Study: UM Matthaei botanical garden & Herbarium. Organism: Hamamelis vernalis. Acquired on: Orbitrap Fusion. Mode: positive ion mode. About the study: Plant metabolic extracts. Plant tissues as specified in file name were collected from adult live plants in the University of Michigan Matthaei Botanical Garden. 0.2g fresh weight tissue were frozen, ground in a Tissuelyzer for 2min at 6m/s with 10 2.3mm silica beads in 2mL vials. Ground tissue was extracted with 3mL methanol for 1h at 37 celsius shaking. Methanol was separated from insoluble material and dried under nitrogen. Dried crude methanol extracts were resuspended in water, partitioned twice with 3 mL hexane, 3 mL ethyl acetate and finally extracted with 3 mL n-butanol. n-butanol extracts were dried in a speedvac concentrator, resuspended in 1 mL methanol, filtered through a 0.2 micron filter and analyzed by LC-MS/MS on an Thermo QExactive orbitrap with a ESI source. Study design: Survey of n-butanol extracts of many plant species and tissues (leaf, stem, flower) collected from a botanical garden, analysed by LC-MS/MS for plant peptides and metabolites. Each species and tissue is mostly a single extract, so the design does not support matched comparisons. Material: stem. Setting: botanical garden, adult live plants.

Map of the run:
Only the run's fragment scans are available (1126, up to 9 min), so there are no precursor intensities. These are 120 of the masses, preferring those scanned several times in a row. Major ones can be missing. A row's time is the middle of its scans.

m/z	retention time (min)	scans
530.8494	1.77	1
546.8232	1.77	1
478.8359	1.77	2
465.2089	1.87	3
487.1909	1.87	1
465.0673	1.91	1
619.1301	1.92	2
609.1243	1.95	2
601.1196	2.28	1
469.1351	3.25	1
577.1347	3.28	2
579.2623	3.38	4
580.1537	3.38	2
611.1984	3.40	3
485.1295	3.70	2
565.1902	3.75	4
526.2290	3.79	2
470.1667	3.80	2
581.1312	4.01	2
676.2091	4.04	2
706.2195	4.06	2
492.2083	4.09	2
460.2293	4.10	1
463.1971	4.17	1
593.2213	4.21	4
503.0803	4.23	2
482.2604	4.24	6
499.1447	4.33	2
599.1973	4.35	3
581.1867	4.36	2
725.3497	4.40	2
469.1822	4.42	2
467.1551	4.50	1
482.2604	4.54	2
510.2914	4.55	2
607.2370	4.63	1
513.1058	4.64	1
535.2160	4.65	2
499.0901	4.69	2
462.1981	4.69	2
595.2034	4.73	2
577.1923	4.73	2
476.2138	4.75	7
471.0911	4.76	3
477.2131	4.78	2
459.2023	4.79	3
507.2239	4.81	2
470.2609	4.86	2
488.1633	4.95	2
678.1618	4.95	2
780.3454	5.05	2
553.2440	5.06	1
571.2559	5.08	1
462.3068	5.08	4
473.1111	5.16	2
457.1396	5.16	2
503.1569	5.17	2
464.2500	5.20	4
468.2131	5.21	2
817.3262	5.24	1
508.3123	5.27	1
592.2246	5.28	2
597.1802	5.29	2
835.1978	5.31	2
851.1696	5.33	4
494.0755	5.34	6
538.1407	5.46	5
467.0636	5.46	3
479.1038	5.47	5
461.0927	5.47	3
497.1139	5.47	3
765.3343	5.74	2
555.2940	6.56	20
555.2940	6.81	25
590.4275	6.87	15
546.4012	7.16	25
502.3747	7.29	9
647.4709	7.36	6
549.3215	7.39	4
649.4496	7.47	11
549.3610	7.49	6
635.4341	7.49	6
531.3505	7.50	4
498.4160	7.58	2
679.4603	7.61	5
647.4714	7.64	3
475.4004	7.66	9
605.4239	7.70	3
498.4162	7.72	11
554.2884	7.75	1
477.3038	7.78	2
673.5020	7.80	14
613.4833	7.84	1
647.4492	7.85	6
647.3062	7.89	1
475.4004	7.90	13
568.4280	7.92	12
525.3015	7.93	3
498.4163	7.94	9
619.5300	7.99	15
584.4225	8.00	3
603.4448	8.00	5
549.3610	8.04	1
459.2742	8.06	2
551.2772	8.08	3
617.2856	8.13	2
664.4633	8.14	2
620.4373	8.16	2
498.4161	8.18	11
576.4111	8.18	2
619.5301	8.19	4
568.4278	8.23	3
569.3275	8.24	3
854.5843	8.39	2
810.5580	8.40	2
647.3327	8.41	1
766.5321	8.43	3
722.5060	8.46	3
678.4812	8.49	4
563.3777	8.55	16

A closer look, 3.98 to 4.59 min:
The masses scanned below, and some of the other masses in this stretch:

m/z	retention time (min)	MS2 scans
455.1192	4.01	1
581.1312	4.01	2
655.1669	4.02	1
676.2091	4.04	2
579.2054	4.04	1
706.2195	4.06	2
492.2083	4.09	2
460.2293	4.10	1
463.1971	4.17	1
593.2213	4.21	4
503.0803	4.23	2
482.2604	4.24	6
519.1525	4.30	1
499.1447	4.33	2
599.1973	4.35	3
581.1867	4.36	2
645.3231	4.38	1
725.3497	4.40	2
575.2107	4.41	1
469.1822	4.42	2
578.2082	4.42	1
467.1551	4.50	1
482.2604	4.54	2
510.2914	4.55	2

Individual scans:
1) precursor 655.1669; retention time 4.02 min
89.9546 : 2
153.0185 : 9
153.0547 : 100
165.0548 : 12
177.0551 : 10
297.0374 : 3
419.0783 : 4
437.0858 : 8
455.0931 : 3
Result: Small ions: 153.0547 C8H9O3+. Formula candidates: C33H35O10S2+ 0.16. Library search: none.

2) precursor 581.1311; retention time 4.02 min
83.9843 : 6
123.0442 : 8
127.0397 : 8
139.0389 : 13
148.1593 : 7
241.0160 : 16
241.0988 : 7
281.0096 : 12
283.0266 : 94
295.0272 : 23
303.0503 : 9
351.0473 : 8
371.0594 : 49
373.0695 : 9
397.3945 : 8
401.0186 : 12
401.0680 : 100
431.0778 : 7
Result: Precursor loses C6H12O6 to 401.0680. Small ions: 127.0397 C6H7O3+, 123.0442 C7H7O2+. No confident formula. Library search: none.

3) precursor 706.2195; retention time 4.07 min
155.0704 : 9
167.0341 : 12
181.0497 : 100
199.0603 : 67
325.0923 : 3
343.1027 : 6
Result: Likely formula C29H36O19 ([M+NH4]+, ion C29H40NO19+). Estimated probability 0.97. Likely class: Tannins.
Fragment ions: 343.1027 = C15H19O9+ | 199.0603 = C9H11O5+ | 181.0497 = C9H9O4+ | 167.0341 = C8H7O4+ | 155.0704 = C8H11O3+

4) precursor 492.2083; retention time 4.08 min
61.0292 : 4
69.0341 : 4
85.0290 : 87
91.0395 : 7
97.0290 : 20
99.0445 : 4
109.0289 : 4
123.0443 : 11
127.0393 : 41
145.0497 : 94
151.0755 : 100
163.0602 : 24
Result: [M+NH4]+ of C21H30O12; probably C=CCc1ccc(OC2OC(COC3OC(CO)C(O)C(O)C3O)C(O)C(O)C2O)c(O)c1 or a near isomer. Estimated probability 0.82. Likely class: Organooxygen compounds.
Fragment ions: 163.0602 = C6H11O5+ | 151.0755 = C9H11O2+ | 145.0497 = C6H9O4+ | 127.0393 = C6H7O3+ | 123.0443 = C7H7O2+ | 109.0289 = C6H5O2+ | 97.0290 = C5H5O2+ | 91.0395 = C3H7O3+ | 85.0290 = C4H5O2+ | 69.0341 = C4H5O+

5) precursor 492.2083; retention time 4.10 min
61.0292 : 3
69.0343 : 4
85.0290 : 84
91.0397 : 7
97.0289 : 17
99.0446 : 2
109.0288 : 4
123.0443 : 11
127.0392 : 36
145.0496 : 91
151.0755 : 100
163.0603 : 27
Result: [M+NH4]+ of C21H30O12; probably C=CCc1ccc(OC2OC(COC3OC(CO)C(O)C(O)C3O)C(O)C(O)C2O)c(O)c1 or a near isomer. Estimated probability 0.82. Likely class: Organooxygen compounds.
Fragment ions: 163.0603 = C6H11O5+ | 151.0755 = C9H11O2+ | 145.0496 = C6H9O4+ | 127.0392 = C6H7O3+ | 123.0443 = C7H7O2+ | 97.0289 = C5H5O2+ | 91.0397 = C3H7O3+ | 85.0290 = C4H5O2+ | 69.0343 = C4H5O+

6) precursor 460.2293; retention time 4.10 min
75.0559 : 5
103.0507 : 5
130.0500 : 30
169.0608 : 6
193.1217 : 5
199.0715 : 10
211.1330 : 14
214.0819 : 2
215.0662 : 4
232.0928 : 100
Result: Small ions: 169.0608 C7H9N2O3+, 130.0500 C5H8NO3+. No confident formula. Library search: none.

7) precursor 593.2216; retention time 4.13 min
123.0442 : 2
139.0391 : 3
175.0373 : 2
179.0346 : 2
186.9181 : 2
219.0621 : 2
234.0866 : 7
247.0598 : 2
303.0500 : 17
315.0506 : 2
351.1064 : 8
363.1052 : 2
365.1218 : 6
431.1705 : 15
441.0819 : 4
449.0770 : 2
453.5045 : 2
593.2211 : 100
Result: Tentatively Rourinoside, COc1cc(C(OC2OC(CO)C(O)C(O)C2O)C(CO)Oc2c(OC)cc(CCCO)cc2OC)ccc1O or a related isomer (C27H38O13, [M+Na]+). A better scan would help confirm this. Estimated probability 0.51.
Fragment ions: 593.2211 = precursor | 431.1705 = C23H27O8+ | 363.1052 = C16H20NaO8+ | 315.0506 = C16H11O7+ | 303.0500 = C15H11O7+ | 247.0598 = C13H11O5+ | 234.0866 = C11H15NaO4+• | 219.0621 = C10H12NaO4+ | 179.0346 = C9H7O4+ | 175.0373 = C8H8NaO3+ | 139.0391 = C7H7O3+ | 123.0442 = C7H7O2+
Ranked candidates for C27H38O13 [M+Na]+: 0.34 Rourinoside, COc1cc(C(OC2OC(CO)C(O)C(O)C2O)C(CO)Oc2c(OC)cc(CCCO)cc2OC)ccc1O | 0.66 something else

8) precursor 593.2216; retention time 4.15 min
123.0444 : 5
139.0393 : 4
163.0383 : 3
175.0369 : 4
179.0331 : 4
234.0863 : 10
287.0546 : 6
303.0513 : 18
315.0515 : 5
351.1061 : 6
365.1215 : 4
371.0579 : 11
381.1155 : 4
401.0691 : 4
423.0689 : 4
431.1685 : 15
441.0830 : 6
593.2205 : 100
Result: Tentatively Rourinoside, COc1cc(C(OC2OC(CO)C(O)C(O)C2O)C(CO)Oc2c(OC)cc(CCCO)cc2OC)ccc1O or a related isomer (C27H38O13, [M+Na]+). Estimated probability 0.52. Likely class: Lignan glycosides. A better scan would help confirm this.
Fragment ions: 593.2205 = precursor | 431.1685 = C21H28NaO8+ (C6H10O5 lost) | 401.0691 = C14H18NaO12+ (C13H20O lost) | 381.1155 = C16H22NaO9+ | 371.0579 = C13H16NaO11+ | 365.1215 = C16H22NaO8+ | 315.0515 = C16H11O7+ | 303.0513 = C15H11O7+ | 287.0546 = C15H11O6+ | 234.0863 = C11H15NaO4+• | 175.0369 = C8H8NaO3+ | 163.0383 = C9H7O3+ | 139.0393 = C7H7O3+ | 123.0444 = C7H7O2+
Ranked candidates for C27H38O13 [M+Na]+: 0.34 Rourinoside, COc1cc(C(OC2OC(CO)C(O)C(O)C2O)C(CO)Oc2c(OC)cc(CCCO)cc2OC)ccc1O | 0.66 something else

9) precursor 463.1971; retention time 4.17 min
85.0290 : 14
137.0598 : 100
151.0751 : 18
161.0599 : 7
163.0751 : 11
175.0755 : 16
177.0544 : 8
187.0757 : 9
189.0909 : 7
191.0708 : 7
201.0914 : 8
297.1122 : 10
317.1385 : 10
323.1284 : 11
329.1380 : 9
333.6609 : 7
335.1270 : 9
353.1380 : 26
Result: Ion formula probably C24H31O9+. Estimated probability 0.81.
Fragment ions: 353.1380 = C21H21O5+ | 335.1270 = C21H19O4+ | 329.1380 = C19H21O5+ (C5H10O4 lost) | 317.1385 = C18H21O5+ (C6H10O4 lost) | 297.1122 = C18H17O4+ (C6H14O5 lost) | 201.0914 = C13H13O2+ | 191.0708 = C11H11O3+ | 189.0909 = C12H13O2+ | 187.0757 = C12H11O2+ | 177.0544 = C10H9O3+ | 175.0755 = C11H11O2+ | 163.0751 = C10H11O2+ | 161.0599 = C10H9O2+ | 151.0751 = C9H11O2+ | 137.0598 = C8H9O2+ | 85.0290 = C4H5O2+

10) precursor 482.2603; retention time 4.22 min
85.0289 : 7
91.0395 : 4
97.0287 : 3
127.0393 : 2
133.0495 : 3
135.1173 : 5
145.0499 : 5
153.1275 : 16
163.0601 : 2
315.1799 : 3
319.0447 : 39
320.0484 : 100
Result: Likely formula C21H36O11 ([M+NH4]+, ion C21H40NO11+). Some main peaks are unassigned, so the spectrum may be mixed.

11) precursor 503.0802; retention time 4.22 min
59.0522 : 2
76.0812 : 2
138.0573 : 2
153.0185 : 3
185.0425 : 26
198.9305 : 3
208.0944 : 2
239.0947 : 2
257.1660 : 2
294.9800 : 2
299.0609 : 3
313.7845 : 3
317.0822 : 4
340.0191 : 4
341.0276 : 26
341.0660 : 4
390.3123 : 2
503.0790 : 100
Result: Tentatively Myricetin-3-O-galactoside, O=c1c(OC2OC(CO)C(O)C(O)C2O)c(-c2cc(O)c(O)c(O)c2)oc2cc(O)cc(O)c12 or a related isomer (C21H20O13, [M+Na]+). Estimated probability 0.61. Likely class: Flavonoids.
Fragment ions: 503.0790 = precursor | 341.0660 = C18H13O7+ (C3H7NaO6 lost) | 341.0276 = C15H10NaO8+ (C6H10O5 lost) | 340.0191 = C15H9NaO8+• | 317.0822 = C20H13O4+ | 299.0609 = C9H15O11+ | 185.0425 = C6H10NaO5+ | 153.0185 = C7H5O4+

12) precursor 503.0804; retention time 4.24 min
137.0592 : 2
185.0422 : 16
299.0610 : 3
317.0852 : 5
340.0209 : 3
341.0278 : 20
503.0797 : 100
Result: Tentatively Myricetin-3-O-galactoside, O=c1c(OC2OC(CO)C(O)C(O)C2O)c(-c2cc(O)c(O)c(O)c2)oc2cc(O)cc(O)c12 or a related isomer (C21H20O13, [M+Na]+). Estimated probability 0.64. Likely class: Flavonoids.
Fragment ions: 503.0797 = precursor | 341.0278 = C15H10NaO8+ (C6H10O5 lost) | 340.0209 = C15H9NaO8+• | 299.0610 = C9H15O11+ | 185.0422 = C6H10NaO5+ | 137.0592 = C8H9O2+

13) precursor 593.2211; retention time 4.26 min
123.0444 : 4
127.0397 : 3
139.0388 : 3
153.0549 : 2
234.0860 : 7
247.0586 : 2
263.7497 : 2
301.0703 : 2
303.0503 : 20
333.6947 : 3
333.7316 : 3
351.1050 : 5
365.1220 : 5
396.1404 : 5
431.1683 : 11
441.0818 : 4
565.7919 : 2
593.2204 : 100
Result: Ion formula probably C27H38NaO13+. Estimated probability 0.79.
Fragment ions: 593.2204 = precursor | 431.1683 = C21H28NaO8+ (C6H10O5 lost) | 351.1050 = C15H20NaO8+ | 303.0503 = C15H11O7+ | 301.0703 = C16H13O6+ | 247.0586 = C11H12NaO5+ | 234.0860 = C11H15NaO4+• | 153.0549 = C8H9O3+ | 139.0388 = C7H7O3+ | 127.0397 = C6H7O3+ | 123.0444 = C7H7O2+

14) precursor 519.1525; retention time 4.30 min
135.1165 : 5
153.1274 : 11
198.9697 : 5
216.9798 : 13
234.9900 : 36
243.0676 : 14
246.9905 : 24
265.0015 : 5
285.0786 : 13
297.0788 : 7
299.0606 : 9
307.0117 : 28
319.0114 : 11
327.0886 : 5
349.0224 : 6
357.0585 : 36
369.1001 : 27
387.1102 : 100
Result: Precursor loses C5H8O4 to 387.1102. Small ions: 135.1165 C10H15+. No confident formula. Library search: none.

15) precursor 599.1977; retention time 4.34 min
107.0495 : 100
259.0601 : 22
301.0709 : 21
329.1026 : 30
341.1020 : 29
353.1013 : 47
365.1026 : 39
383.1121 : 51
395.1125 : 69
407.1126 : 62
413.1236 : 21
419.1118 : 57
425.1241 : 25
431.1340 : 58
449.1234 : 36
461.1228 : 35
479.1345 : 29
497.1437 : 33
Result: [M+H]+ of C27H34O15; best candidate, uncertain: Phloretin + C-Hex, C-Hex, O=C(CCc1ccc(O)cc1)c1c(O)c(C2OC(CO)C(O)C(O)C2O)c(O)c(C2OC(CO)C(O)C(O)C2O)c1O. Estimated probability 0.52. Likely class: Linear 1,3-diarylpropanoids.
Fragment ions: 497.1437 = C26H25O10+ | 479.1345 = C26H23O9+ | 449.1234 = C25H21O8+ | 431.1340 = C22H23O9+ (C5H12O6 lost) | 419.1118 = C24H19O7+ | 341.1020 = C19H17O6+ | 329.1026 = C18H17O6+ | 301.0709 = C16H13O6+ | 259.0601 = C14H11O5+ | 107.0495 = C7H7O+
Ranked candidates for C27H34O15 [M+H]+: 0.52 Phloretin + C-Hex, C-Hex, O=C(CCc1ccc(O)cc1)c1c(O)c(C2OC(CO)C(O)C(O)C2O)c(O)c(C2OC(CO)C(O)C(O)C2O)c1O | 0.03 O=C(CCc1cc(C2OC(CO)C(O)C(O)C2O)c(O)c(C2OC(CO)C(O)C(O)C2O)c1)c1c(O)cc(O)cc1O | 0.45 something else

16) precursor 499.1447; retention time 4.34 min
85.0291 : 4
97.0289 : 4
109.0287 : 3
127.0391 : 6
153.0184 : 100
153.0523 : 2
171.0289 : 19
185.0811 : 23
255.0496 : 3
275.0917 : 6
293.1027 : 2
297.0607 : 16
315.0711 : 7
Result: Ion formula C22H27O13+; adduct and structure open. Estimated probability 1.00. Likely class: Organooxygen compounds.
Fragment ions: 315.0711 = C13H15O9+ (C9H12O4 lost) | 297.0607 = C13H13O8+ | 275.0917 = C15H15O5+ | 185.0811 = C9H13O4+ | 171.0289 = C7H7O5+ | 153.0184 = C7H5O4+ | 127.0391 = C6H7O3+ | 97.0289 = C5H5O2+

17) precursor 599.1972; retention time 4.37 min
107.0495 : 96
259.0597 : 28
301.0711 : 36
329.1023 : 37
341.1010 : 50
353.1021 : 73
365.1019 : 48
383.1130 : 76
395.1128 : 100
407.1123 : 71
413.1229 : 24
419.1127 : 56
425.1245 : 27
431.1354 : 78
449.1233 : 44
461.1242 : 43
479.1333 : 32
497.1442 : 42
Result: Ion formula C27H35O15+; adduct and structure open. Estimated probability 0.99. Likely class: Linear 1,3-diarylpropanoids.
Fragment ions: 497.1442 = C26H25O10+ | 479.1333 = C26H23O9+ | 449.1233 = C25H21O8+ | 431.1354 = C22H23O9+ (C5H12O6 lost) | 419.1127 = C24H19O7+ | 341.1010 = C19H17O6+ | 329.1023 = C18H17O6+ | 301.0711 = C16H13O6+ | 259.0597 = C14H11O5+ | 107.0495 = C7H7O+

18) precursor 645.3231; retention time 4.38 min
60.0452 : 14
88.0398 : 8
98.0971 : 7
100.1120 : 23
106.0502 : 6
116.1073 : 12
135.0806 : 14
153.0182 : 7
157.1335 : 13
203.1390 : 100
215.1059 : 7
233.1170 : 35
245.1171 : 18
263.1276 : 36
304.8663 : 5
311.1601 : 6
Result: Small ions: 135.0806 C9H11O+, 116.1073 C6H14NO+, 106.0502 C3H8NO3+, 100.1120 C6H14N+, 98.0971 C6H12N+, 88.0398 C3H6NO2+, 60.0452 C2H6NO+. Formula candidates: C30H49N2O13+ 0.17. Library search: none.

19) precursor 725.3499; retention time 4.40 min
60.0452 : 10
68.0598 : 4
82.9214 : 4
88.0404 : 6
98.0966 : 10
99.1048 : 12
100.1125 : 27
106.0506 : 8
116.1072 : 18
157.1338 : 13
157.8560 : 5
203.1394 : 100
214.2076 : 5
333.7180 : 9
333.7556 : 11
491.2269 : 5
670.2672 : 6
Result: Small ions: 157.1338 C8H17N2O+, 116.1072 C6H14NO+, 106.0506 C3H8NO3+, 100.1125 C6H14N+, 98.0966 C6H12N+, 60.0452 C2H6NO+. Formula candidates: C35H53N2O14+ 0.11. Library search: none.

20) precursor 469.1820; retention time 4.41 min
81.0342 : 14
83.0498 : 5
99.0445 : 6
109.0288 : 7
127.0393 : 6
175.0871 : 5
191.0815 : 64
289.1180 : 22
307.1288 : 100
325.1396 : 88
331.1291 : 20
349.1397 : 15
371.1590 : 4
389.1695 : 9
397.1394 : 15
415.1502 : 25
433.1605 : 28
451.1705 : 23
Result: Ion formula probably C21H29N2O10+. Estimated probability 0.85.
Fragment ions: 451.1705 = C21H27N2O9+ (H2O lost) | 433.1605 = C21H25N2O8+ (2 H2O lost) | 415.1502 = C21H23N2O7+ (3 H2O lost) | 397.1394 = C21H21N2O6+ | 389.1695 = C20H25N2O6+ (CH4O4 lost) | 349.1397 = C17H21N2O6+ (C4H8O4 lost) | 331.1291 = C17H19N2O5+ (C4H10O5 lost) | 325.1396 = C15H21N2O6+ (C6H8O4 lost) | 307.1288 = C15H19N2O5+ (C6H10O5 lost) | 289.1180 = C15H17N2O4+ (C6H12O6 lost) | 191.0815 = C10H11N2O2+ | 175.0871 = C10H11N2O+ | 127.0393 = C6H7O3+ | 109.0288 = C6H5O2+ | 99.0445 = C5H7O2+ | 83.0498 = C5H7O+ | 81.0342 = C5H5O+

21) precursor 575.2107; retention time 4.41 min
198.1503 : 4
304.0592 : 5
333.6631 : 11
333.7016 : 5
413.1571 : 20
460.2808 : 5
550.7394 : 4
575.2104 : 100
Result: Ion formula probably C27H36NaO12+.

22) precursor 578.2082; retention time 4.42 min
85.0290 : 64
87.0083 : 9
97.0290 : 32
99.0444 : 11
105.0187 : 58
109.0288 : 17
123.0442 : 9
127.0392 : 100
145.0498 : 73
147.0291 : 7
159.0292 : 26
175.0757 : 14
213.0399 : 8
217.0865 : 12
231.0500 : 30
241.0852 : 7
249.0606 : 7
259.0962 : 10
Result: Likely formula C24H32O15 ([M+NH4]+, ion C24H36NO15+). Estimated probability 0.99.
Fragment ions: 259.0962 = C15H15O4+ | 249.0606 = C9H13O8+ | 241.0852 = C15H13O3+ | 231.0500 = C9H11O7+ | 217.0865 = C13H13O3+ | 213.0399 = C9H9O6+ | 175.0757 = C11H11O2+ | 159.0292 = C6H7O5+ | 147.0291 = C5H7O5+ | 145.0498 = C6H9O4+ | 127.0392 = C6H7O3+ | 123.0442 = C7H7O2+ | 109.0288 = C6H5O2+ | 105.0187 = C3H5O4+ | 99.0444 = C5H7O2+ | 97.0290 = C5H5O2+ | 87.0083 = C3H3O3+ | 85.0290 = C4H5O2+

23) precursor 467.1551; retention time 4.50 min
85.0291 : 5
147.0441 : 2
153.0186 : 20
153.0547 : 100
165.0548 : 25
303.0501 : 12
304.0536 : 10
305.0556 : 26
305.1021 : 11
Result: Likely formula C22H26O11 ([M+H]+, ion C22H27O11+). A better scan would help confirm this. Estimated probability 0.77.
Fragment ions: 305.1021 = C16H17O6+ (C6H10O5 lost) | 303.0501 = C15H11O7+ (C7H16O4 lost) | 165.0548 = C9H9O3+ | 153.0547 = C8H9O3+ | 153.0186 = C7H5O4+ | 85.0291 = C4H5O2+

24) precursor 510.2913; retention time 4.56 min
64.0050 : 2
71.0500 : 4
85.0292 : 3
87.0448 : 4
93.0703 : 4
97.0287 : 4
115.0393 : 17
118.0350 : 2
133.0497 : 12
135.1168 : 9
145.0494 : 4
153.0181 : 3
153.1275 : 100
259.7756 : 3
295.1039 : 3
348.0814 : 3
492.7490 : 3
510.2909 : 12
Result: Ion formula probably C23H44NO11+. Estimated probability 0.61.
Fragment ions: 510.2909 = precursor | 153.1275 = C10H17O+ | 145.0494 = C6H9O4+ | 135.1168 = C10H15+ | 133.0497 = C5H9O4+ | 115.0393 = C5H7O3+

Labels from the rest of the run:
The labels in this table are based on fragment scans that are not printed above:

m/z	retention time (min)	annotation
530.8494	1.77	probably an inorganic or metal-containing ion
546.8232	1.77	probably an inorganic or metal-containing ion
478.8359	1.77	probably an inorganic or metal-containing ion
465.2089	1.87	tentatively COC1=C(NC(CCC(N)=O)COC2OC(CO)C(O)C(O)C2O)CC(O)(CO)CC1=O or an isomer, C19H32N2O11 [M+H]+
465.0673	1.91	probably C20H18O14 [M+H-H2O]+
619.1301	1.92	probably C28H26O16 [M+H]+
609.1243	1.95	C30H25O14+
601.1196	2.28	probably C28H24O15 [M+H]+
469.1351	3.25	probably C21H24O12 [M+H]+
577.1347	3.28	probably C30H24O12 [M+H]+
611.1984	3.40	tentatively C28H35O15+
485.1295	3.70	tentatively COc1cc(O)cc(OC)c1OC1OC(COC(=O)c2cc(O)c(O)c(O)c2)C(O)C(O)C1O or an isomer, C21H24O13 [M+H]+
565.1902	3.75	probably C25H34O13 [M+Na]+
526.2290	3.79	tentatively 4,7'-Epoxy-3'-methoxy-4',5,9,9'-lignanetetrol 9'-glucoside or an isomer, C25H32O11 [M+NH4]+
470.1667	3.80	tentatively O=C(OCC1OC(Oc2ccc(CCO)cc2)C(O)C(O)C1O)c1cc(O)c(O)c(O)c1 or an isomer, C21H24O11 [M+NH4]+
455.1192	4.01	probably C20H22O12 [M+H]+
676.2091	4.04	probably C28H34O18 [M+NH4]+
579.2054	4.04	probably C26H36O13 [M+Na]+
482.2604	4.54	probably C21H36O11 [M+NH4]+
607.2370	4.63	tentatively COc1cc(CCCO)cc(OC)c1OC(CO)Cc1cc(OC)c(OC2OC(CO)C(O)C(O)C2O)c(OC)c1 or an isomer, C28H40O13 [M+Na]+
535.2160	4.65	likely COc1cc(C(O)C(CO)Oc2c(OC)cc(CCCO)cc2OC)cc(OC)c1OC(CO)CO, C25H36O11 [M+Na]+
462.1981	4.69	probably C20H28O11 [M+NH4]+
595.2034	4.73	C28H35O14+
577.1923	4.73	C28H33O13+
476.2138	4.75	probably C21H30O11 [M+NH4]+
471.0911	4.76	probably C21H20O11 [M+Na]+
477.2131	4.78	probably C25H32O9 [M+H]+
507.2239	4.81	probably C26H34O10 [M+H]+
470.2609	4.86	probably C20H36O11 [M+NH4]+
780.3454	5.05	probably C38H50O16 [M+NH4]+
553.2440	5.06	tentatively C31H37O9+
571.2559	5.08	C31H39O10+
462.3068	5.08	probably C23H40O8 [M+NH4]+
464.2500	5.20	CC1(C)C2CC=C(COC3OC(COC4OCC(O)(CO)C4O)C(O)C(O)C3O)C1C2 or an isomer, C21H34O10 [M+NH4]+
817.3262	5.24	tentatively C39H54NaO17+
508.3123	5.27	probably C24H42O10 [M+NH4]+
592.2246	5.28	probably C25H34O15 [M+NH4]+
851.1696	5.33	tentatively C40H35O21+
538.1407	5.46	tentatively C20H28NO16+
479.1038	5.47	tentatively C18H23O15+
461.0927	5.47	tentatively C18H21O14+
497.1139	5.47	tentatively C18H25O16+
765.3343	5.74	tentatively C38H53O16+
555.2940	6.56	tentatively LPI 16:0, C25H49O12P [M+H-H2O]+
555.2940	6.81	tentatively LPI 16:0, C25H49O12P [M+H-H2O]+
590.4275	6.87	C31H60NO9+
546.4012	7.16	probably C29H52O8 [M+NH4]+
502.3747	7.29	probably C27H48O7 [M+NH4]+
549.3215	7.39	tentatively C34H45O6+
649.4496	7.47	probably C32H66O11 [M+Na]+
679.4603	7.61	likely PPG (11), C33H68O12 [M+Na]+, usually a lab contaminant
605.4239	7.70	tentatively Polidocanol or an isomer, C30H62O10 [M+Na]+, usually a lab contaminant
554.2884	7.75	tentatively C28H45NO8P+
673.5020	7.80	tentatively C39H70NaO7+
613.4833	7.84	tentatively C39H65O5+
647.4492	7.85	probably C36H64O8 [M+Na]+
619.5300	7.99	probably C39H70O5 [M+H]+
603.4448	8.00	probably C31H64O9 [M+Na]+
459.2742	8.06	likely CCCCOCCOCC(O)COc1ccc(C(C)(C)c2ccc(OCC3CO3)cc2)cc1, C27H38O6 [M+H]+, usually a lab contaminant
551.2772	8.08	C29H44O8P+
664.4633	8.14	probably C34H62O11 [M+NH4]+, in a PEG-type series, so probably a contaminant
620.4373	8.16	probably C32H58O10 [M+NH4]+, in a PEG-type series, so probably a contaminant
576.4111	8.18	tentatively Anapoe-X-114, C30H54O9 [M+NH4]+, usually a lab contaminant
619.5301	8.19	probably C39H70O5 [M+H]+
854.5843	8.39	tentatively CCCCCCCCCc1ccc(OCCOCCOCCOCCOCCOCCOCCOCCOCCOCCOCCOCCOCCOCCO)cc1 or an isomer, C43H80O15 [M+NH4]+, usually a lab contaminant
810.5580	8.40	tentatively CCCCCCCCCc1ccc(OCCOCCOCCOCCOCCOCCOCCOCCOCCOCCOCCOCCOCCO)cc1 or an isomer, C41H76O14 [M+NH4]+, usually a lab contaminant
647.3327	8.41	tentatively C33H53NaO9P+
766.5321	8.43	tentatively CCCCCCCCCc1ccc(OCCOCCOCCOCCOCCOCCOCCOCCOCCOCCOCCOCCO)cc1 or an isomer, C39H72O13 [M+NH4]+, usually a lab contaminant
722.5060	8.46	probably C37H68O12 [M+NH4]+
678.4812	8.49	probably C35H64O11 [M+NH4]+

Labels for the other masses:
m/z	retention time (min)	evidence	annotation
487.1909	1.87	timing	probably [M+Na]+ of the molecule that gives 465.2089 (C19H32N2O11)
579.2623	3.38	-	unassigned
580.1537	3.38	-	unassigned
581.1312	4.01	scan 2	unassigned
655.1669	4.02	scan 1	unassigned
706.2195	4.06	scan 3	probably C29H36O19 [M+NH4]+
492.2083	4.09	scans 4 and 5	likely C=CCc1ccc(OC2OC(COC3OC(CO)C(O)C(O)C3O)C(O)C(O)C2O)c(O)c1 or an isomer, C21H30O12 [M+NH4]+
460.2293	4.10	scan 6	unassigned
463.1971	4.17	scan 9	tentatively C24H31O9+
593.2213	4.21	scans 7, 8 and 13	tentatively Rourinoside or an isomer, C27H38O13 [M+Na]+
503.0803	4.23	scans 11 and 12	tentatively Myricetin-3-O-galactoside or an isomer, C21H20O13 [M+Na]+
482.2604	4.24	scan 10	probably C21H36O11 [M+NH4]+ (the spectrum may be mixed)
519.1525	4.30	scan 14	unassigned
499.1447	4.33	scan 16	C22H27O13+
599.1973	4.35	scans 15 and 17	tentatively Phloretin + C-Hex, C-Hex, C27H34O15 [M+H]+
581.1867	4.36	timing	probably [M+H-H2O]+ of the molecule that gives 599.1973 (tentatively Phloretin + C-Hex, C-Hex)
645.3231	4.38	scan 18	unassigned
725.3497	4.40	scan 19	unassigned
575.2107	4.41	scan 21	tentatively C27H36NaO12+
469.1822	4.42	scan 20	tentatively C21H29N2O10+
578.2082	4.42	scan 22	probably C24H32O15 [M+NH4]+
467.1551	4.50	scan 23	probably C22H26O11 [M+H]+
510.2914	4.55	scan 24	tentatively C23H44NO11+
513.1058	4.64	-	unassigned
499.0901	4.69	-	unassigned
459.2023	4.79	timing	probably [M+H-H2O]+ of the molecule that gives 477.2131 (C25H32O9)
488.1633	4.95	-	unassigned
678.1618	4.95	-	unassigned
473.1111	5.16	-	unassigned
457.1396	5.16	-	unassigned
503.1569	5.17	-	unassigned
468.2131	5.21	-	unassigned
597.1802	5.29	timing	probably [M+Na]+ of the molecule that gives 592.2246 (C25H34O15)
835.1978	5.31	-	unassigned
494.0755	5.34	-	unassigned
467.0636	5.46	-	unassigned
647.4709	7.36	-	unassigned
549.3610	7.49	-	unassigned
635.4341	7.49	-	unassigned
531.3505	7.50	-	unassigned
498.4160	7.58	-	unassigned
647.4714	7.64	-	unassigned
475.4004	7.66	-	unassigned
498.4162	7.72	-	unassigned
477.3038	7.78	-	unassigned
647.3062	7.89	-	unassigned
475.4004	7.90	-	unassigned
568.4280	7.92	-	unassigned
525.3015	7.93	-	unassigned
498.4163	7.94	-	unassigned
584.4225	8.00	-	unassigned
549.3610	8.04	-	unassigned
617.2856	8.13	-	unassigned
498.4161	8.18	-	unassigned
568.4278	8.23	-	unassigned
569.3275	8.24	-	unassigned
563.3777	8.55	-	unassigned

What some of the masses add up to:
- At 1.87 min, 2 masses probably come from one molecule, tentatively COC1=C(NC(CCC(N)=O)COC2OC(CO)C(O)C(O)C2O)CC(O)(CO)CC1=O or an isomer (C19H32N2O11): 465.2089 [M+H]+ and 487.1909 [M+Na]+.
- At 4.35 min, 2 masses probably come from one molecule, tentatively Phloretin + C-Hex, C-Hex (C27H34O15): 599.1973 [M+H]+ and 581.1867 [M+H-H2O]+.
- At 4.78 min, 2 masses probably come from one molecule, C25H32O9: 477.2131 [M+H]+ and 459.2023 [M+H-H2O]+.
- At 5.28 min, 2 masses probably come from one molecule, C25H34O15: 592.2246 [M+NH4]+ and 597.1802 [M+Na]+.